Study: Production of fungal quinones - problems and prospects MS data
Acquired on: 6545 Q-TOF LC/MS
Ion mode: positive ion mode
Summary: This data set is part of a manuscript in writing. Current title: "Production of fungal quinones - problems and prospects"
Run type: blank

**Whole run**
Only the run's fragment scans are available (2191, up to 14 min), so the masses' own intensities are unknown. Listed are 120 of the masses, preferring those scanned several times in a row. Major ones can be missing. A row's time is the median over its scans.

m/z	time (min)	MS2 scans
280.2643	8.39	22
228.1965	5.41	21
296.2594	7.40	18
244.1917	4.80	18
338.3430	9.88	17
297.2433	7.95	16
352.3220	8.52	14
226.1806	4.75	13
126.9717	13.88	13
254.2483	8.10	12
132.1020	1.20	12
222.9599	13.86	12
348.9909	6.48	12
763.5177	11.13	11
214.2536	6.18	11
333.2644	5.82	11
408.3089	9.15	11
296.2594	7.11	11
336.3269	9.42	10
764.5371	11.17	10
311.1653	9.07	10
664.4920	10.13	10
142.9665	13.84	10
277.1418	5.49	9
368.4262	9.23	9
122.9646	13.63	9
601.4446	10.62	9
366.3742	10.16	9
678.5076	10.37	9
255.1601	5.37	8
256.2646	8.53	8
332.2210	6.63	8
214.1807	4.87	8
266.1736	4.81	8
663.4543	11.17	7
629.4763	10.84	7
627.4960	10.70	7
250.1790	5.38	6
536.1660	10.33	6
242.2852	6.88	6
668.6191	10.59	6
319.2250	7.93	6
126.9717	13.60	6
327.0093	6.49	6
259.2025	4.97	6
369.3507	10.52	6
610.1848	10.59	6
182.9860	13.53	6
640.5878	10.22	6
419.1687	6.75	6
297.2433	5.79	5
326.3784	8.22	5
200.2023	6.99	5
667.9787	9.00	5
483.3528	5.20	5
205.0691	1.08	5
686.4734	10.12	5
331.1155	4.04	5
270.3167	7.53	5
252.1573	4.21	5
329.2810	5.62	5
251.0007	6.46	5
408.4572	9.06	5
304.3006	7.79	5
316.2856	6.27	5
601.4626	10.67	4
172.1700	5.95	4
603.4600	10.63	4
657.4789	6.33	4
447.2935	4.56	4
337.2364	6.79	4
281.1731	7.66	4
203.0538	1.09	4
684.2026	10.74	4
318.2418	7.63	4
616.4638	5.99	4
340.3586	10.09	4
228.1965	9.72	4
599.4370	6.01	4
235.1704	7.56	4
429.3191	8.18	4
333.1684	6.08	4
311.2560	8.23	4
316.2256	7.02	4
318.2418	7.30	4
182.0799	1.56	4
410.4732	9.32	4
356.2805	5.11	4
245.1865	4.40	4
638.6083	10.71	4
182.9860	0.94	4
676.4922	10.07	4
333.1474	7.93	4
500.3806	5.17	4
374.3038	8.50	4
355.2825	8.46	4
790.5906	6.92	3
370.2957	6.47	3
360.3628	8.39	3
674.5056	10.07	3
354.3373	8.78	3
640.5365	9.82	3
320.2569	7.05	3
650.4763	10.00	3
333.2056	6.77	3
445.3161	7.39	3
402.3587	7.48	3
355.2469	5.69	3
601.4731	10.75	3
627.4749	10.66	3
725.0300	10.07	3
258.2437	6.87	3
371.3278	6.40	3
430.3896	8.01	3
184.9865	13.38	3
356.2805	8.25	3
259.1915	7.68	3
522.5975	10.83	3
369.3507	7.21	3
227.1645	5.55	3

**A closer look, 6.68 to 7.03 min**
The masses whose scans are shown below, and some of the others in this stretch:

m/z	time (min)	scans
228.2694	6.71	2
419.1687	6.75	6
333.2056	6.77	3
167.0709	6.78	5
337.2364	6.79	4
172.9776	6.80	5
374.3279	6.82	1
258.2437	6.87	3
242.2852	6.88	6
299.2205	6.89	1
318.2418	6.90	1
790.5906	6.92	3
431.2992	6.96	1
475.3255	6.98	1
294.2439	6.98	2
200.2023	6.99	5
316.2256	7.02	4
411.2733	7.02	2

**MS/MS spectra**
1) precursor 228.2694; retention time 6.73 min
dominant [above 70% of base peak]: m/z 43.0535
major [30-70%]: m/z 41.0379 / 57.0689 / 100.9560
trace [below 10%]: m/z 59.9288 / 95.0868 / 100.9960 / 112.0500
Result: The ion is C15H34N+.
Assigned peaks:
  41.0379: C3H5+
  43.0535: C3H7+
  57.0689: C4H9+

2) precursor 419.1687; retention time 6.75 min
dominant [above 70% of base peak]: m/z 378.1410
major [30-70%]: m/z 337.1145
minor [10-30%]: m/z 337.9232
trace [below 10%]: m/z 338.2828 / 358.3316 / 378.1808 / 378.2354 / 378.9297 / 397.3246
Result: Formula: undetermined. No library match.

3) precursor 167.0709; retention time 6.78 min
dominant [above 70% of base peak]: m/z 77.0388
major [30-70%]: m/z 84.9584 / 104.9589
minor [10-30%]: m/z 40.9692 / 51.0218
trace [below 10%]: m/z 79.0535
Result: Tentative composition C9H11O3+. A better scan would help confirm this.
Assigned peaks:
  51.0218: C4H3+
  77.0388: C6H5+
  79.0535: C6H7+

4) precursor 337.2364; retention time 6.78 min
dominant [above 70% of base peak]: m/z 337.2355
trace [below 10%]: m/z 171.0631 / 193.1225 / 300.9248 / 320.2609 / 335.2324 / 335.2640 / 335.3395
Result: Tentative composition C18H34NaO4+.

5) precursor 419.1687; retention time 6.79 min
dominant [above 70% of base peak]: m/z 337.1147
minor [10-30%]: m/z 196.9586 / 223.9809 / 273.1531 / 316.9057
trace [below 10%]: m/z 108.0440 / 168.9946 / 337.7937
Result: By mass alone: 108.0440 C6H6NO+. Ranked ion formulas (unconfirmed): C18H31N2O5S2+, score 0.30. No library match.

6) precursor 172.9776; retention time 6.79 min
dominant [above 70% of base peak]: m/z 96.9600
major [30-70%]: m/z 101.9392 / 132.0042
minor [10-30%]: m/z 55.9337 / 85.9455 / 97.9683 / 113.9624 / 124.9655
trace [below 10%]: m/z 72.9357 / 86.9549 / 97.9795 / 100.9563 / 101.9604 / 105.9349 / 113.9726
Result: Reads as inorganic or metal-containing ion.

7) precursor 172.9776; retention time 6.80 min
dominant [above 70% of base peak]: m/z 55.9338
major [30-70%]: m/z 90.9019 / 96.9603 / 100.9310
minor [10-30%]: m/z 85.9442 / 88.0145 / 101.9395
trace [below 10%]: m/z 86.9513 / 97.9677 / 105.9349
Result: Reads as inorganic or metal-containing ion.

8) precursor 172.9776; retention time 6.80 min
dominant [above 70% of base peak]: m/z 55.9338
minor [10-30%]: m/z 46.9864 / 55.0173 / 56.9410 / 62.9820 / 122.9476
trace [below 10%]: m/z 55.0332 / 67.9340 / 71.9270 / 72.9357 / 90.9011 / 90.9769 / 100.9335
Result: Reads as inorganic or metal-containing ion.

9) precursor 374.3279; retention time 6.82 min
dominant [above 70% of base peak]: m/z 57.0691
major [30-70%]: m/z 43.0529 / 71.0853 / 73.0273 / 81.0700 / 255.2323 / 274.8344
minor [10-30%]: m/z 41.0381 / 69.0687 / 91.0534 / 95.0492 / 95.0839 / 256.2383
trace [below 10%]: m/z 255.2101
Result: Tentative composition C21H44NO4+.
Assigned peaks:
  41.0381: C3H5+
  57.0691: C4H9+
  69.0687: C5H9+
  71.0853: C5H11+
  73.0273: C3H5O2+
  81.0700: C6H9+
  91.0534: C7H7+
  95.0492: C6H7O+

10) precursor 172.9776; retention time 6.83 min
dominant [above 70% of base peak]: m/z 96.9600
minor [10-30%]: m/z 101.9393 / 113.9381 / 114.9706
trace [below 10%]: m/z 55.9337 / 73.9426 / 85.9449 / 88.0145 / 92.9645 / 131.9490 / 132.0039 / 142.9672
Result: Reads as inorganic or metal-containing ion.

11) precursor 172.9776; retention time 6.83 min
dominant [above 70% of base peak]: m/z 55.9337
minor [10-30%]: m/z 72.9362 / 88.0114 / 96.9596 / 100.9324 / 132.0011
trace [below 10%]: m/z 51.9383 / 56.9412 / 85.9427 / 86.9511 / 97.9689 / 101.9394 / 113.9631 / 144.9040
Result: Reads as inorganic or metal-containing ion.

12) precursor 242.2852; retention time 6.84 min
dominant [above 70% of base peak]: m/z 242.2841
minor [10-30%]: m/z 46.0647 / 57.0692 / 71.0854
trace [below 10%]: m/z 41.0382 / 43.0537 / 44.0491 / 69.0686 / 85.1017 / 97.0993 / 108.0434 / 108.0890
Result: The ion is C16H36N+. Class: Organonitrogen compounds.
Assigned peaks:
  41.0382: C3H5+
  43.0537: C3H7+
  44.0491: C2H6N+
  46.0647: C2H8N+
  57.0692: C4H9+
  71.0854: C5H11+
  85.1017: C6H13+
  242.2841: C16H36N+ (precursor)

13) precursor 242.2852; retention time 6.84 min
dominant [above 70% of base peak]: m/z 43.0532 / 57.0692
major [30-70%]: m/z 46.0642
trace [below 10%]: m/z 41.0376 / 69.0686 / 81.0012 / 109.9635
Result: The ion is C16H36N+. A better scan would help confirm this.
Assigned peaks:
  41.0376: C3H5+
  43.0532: C3H7+
  46.0642: C2H8N+
  57.0692: C4H9+

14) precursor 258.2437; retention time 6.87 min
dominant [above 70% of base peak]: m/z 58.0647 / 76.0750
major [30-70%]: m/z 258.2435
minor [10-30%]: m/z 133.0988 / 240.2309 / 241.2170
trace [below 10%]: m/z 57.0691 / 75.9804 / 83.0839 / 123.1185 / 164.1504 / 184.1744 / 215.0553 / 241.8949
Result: [M+H]+ of Lauric isopropanolamide (C15H31NO2); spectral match. CCCCCCCCCCCC(=O)NCC(C)O Branching and double-bond position are not determined by this spectrum.
Assigned peaks:
  57.0691: C4H9+
  58.0647: C3H8N+
  76.0750: C3H10NO+
  240.2309: C15H30NO+
  258.2435: C15H32NO2+ (precursor)

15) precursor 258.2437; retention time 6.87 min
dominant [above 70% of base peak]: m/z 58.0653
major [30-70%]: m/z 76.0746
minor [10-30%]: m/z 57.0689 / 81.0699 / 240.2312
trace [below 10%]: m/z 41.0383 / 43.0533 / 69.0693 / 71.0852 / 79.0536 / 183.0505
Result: C15H32NO2+; most likely C15H31NO2 as [M+H]+. No structure assigned. Class: Fatty Acyls.
Assigned peaks:
  41.0383: C3H5+
  57.0689: C4H9+
  58.0653: C3H8N+
  69.0693: C5H9+
  71.0852: C5H11+
  76.0746: C3H10NO+
  81.0699: C6H9+
  240.2312: C15H30NO+

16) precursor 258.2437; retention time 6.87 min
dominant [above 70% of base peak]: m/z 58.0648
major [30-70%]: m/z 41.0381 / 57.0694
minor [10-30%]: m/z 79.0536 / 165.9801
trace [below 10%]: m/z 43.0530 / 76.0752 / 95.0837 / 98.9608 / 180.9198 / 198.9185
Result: C15H32NO2+; most likely C15H31NO2 as [M+H]+. No structure assigned.
Candidates for C15H31NO2 [M+H]+, with the chance of each:
  3-aminopropyl dodecanoate, CCCCCCCCCCCC(=O)OCCCN, p=0.06
  N-(3-hydroxypropyl)dodecanamide, CCCCCCCCCCCC(=O)NCCCO, p=0.05
  none of these, p=0.89
Assigned peaks:
  41.0381: C3H5+
  57.0694: C4H9+
  58.0648: C3H8N+
  76.0752: C3H10NO+
  79.0536: C6H7+

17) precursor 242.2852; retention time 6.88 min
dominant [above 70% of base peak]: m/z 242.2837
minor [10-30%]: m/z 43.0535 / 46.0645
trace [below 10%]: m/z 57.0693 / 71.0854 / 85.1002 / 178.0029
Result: The ion is C16H36N+.
Assigned peaks:
  43.0535: C3H7+
  46.0645: C2H8N+
  57.0693: C4H9+
  71.0854: C5H11+
  85.1002: C6H13+
  242.2837: C16H36N+ (precursor)

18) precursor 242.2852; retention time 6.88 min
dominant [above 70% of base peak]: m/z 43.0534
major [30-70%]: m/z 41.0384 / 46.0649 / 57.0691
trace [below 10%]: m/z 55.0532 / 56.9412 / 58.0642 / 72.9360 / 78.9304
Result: The ion is C16H36N+.
Assigned peaks:
  41.0384: C3H5+
  43.0534: C3H7+
  46.0649: C2H8N+
  57.0691: C4H9+

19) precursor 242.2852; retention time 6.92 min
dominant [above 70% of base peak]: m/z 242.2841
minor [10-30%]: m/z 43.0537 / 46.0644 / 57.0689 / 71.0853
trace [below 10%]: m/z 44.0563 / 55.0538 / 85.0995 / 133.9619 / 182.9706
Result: The ion is C16H36N+.
Assigned peaks:
  43.0537: C3H7+
  46.0644: C2H8N+
  55.0538: C4H7+
  57.0689: C4H9+
  71.0853: C5H11+
  242.2841: C16H36N+ (precursor)

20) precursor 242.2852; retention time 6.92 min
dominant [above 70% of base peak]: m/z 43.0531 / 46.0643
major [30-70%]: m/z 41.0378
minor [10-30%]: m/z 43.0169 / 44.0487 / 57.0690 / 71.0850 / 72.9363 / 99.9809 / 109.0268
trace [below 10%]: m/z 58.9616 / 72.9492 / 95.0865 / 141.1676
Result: The ion is C16H36N+. A better scan would help confirm this.
Assigned peaks:
  41.0378: C3H5+
  43.0531: C3H7+
  44.0487: C2H6N+
  46.0643: C2H8N+
  57.0690: C4H9+
  71.0850: C5H11+

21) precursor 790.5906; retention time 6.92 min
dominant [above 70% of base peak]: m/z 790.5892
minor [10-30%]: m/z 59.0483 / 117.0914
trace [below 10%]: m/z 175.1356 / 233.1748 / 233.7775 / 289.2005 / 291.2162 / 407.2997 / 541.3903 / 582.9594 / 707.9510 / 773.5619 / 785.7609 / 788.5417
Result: [M+NH4]+ of C39H80O14; best candidate, uncertain: CC(O)COC(C)COC(C)COC(C)COC(C)COC(C)COC(C)COC(C)COC(C)COC(C)COC(C)COC(C)COC(C)CO.
Candidates for C39H80O14 [M+NH4]+, with the chance of each:
  CC(O)COC(C)COC(C)COC(C)COC(C)COC(C)COC(C)COC(C)COC(C)COC(C)COC(C)COC(C)COC(C)CO, p=0.59
  none of these, p=0.41
Assigned peaks:
  59.0483: C3H7O+
  117.0914: C6H13O2+
  233.1748: C12H25O4+
  289.2005: C15H29O5+
  291.2162: C15H31O5+
  407.2997: C21H43O7+
  541.3903: C27H57O10+
  773.5619: C39H81O14+
  790.5892: C39H84NO14+ (precursor)

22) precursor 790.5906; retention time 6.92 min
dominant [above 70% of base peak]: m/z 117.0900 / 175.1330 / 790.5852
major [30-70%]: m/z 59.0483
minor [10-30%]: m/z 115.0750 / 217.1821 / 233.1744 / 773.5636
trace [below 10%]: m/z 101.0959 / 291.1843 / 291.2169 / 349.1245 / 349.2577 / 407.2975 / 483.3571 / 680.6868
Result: [M+NH4]+ of C39H80O14; best candidate, uncertain: CC(O)COC(C)COC(C)COC(C)COC(C)COC(C)COC(C)COC(C)COC(C)COC(C)COC(C)COC(C)COC(C)CO.
Candidates for C39H80O14 [M+NH4]+, with the chance of each:
  CC(O)COC(C)COC(C)COC(C)COC(C)COC(C)COC(C)COC(C)COC(C)COC(C)COC(C)COC(C)COC(C)CO, p=0.68
  none of these, p=0.32
Assigned peaks:
  59.0483: C3H7O+
  101.0959: C6H13O+
  115.0750: C6H11O2+
  117.0900: C6H13O2+
  175.1330: C9H19O3+
  217.1821: C15H23N+•
  233.1744: C12H25O4+
  291.2169: C15H31O5+
  349.2577: C18H37O6+
  407.2975: C21H43O7+
  790.5852: C39H84NO14+ (precursor)

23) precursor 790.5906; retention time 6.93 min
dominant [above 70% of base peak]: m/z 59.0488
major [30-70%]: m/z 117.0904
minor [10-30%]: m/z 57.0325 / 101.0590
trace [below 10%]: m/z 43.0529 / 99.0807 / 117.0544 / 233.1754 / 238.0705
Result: [M+NH4]+ of C39H80O14, probably CC(O)COC(C)COC(C)COC(C)COC(C)COC(C)COC(C)COC(C)COC(C)COC(C)COC(C)COC(C)COC(C)CO.
Candidates for C39H80O14 [M+NH4]+, with the chance of each:
  CC(O)COC(C)COC(C)COC(C)COC(C)COC(C)COC(C)COC(C)COC(C)COC(C)COC(C)COC(C)COC(C)CO, p=0.75
  none of these, p=0.25
Assigned peaks:
  57.0325: C3H5O+
  59.0488: C3H7O+
  101.0590: C5H9O2+
  117.0904: C6H13O2+

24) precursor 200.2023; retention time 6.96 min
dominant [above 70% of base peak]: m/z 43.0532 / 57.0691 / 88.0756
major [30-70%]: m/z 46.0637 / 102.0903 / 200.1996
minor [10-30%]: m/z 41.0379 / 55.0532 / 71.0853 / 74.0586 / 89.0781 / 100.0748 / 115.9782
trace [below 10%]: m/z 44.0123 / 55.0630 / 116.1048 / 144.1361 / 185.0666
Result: [M+H]+ of C12H25NO; probably Dodecanamide, CCCCCCCCCCCC(N)=O or a near isomer. Class: Fatty Acyls. A better scan would help confirm this.
Assigned peaks:
  41.0379: C3H5+
  43.0532: C3H7+
  44.0123: CH2NO+
  55.0532: C4H7+
  57.0691: C4H9+
  71.0853: C5H11+
  88.0756: C4H10NO+
  100.0748: C5H10NO+
  102.0903: C5H12NO+
  200.1996: C12H26NO+ (precursor)

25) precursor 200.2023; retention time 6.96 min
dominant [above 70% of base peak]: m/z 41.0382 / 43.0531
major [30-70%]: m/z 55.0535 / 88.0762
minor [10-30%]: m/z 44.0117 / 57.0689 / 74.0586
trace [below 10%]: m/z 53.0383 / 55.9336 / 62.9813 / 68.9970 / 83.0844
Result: The ion is C12H26NO+. A better scan would help confirm this.
Assigned peaks:
  41.0382: C3H5+
  53.0383: C4H5+
  55.0535: C4H7+
  57.0689: C4H9+
  83.0844: C6H11+
  88.0762: C4H10NO+

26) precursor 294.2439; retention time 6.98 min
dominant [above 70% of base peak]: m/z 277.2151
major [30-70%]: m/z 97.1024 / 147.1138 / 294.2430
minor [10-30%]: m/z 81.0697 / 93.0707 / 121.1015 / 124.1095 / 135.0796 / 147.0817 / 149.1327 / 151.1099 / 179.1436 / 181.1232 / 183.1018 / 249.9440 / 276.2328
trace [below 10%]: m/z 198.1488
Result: The ion is C18H32NO2+.

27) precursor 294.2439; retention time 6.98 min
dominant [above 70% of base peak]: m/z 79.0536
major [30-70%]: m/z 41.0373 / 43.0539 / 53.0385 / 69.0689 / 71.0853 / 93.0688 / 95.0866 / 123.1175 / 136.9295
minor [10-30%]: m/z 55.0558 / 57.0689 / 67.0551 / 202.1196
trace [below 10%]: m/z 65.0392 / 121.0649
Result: The ion is C18H32NO2+.
Assigned peaks:
  43.0539: C3H7+
  53.0385: C4H5+
  57.0689: C4H9+
  65.0392: C5H5+
  69.0689: C5H9+
  71.0853: C5H11+
  79.0536: C6H7+
  93.0688: C7H9+
  121.0649: C8H9O+

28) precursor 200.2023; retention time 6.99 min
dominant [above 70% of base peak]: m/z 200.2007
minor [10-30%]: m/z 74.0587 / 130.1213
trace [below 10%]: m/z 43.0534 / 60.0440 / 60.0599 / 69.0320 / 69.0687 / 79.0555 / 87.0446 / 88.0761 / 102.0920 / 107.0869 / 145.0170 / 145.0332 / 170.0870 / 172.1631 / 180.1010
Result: C12H26NO+; most likely C12H25NO as [M+H]+. No structure assigned.
Candidates for C12H25NO [M+H]+, with the chance of each:
  Dodecanamide, CCCCCCCCCCCC(N)=O, p=0.32
  N-decylacetamide, CCCCCCCCCCNC(C)=O, p=0.06
  amylamine-C7:0, CCCCCCC(=O)NCCCCC, p=0.03
  none of these, p=0.59
Assigned peaks:
  43.0534: C3H7+
  60.0440: C2H6NO+
  69.0687: C5H9+
  88.0761: C4H10NO+
  102.0920: C5H12NO+
  130.1213: C7H16NO+
  200.2007: C12H26NO+ (precursor)

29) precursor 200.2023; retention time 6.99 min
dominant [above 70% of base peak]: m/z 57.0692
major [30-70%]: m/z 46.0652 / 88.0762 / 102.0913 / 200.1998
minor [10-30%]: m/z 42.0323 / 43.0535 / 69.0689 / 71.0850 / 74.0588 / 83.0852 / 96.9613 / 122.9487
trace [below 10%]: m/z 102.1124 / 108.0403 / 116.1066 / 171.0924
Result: [M+H]+ of C12H25NO; probably Dodecanamide, CCCCCCCCCCCC(N)=O or a near isomer. Class: Fatty Acyls.
Assigned peaks:
  43.0535: C3H7+
  46.0652: C2H8N+
  57.0692: C4H9+
  69.0689: C5H9+
  71.0850: C5H11+
  83.0852: C6H11+
  88.0762: C4H10NO+
  102.0913: C5H12NO+
  200.1998: C12H26NO+ (precursor)

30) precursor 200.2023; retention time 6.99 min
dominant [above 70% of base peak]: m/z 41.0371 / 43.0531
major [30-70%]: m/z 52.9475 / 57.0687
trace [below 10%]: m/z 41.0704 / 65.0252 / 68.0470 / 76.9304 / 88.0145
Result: Tentative composition C12H26NO+. A better scan would help confirm this.
Assigned peaks:
  43.0531: C3H7+
  57.0687: C4H9+

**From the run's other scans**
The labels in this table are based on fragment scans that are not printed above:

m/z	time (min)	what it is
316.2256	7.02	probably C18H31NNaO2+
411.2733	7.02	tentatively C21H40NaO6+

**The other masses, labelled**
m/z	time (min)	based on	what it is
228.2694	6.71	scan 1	C15H34N+
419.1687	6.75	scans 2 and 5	no label
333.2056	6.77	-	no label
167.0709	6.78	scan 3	tentatively C9H11O3+
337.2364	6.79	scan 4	tentatively C18H34NaO4+
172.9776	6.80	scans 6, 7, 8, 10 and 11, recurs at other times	probably an inorganic or metal-containing ion (perhaps background, or a peak's tail)
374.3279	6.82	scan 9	tentatively C21H44NO4+
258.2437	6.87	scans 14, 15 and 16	putatively Lauric isopropanolamide or an isomer, C15H31NO2 [M+H]+
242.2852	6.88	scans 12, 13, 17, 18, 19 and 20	C16H36N+
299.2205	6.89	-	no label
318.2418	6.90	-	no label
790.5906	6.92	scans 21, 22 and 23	likely CC(O)COC(C)COC(C)COC(C)COC(C)COC(C)COC(C)COC(C)COC(C)COC(C)COC(C)COC(C)COC(C)CO, C39H80O14 [M+NH4]+, usually a lab contaminant
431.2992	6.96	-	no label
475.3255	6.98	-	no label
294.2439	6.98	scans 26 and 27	probably C18H32NO2+
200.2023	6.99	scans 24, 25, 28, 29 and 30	likely Dodecanamide or an isomer, C12H25NO [M+H]+, usually a lab contaminant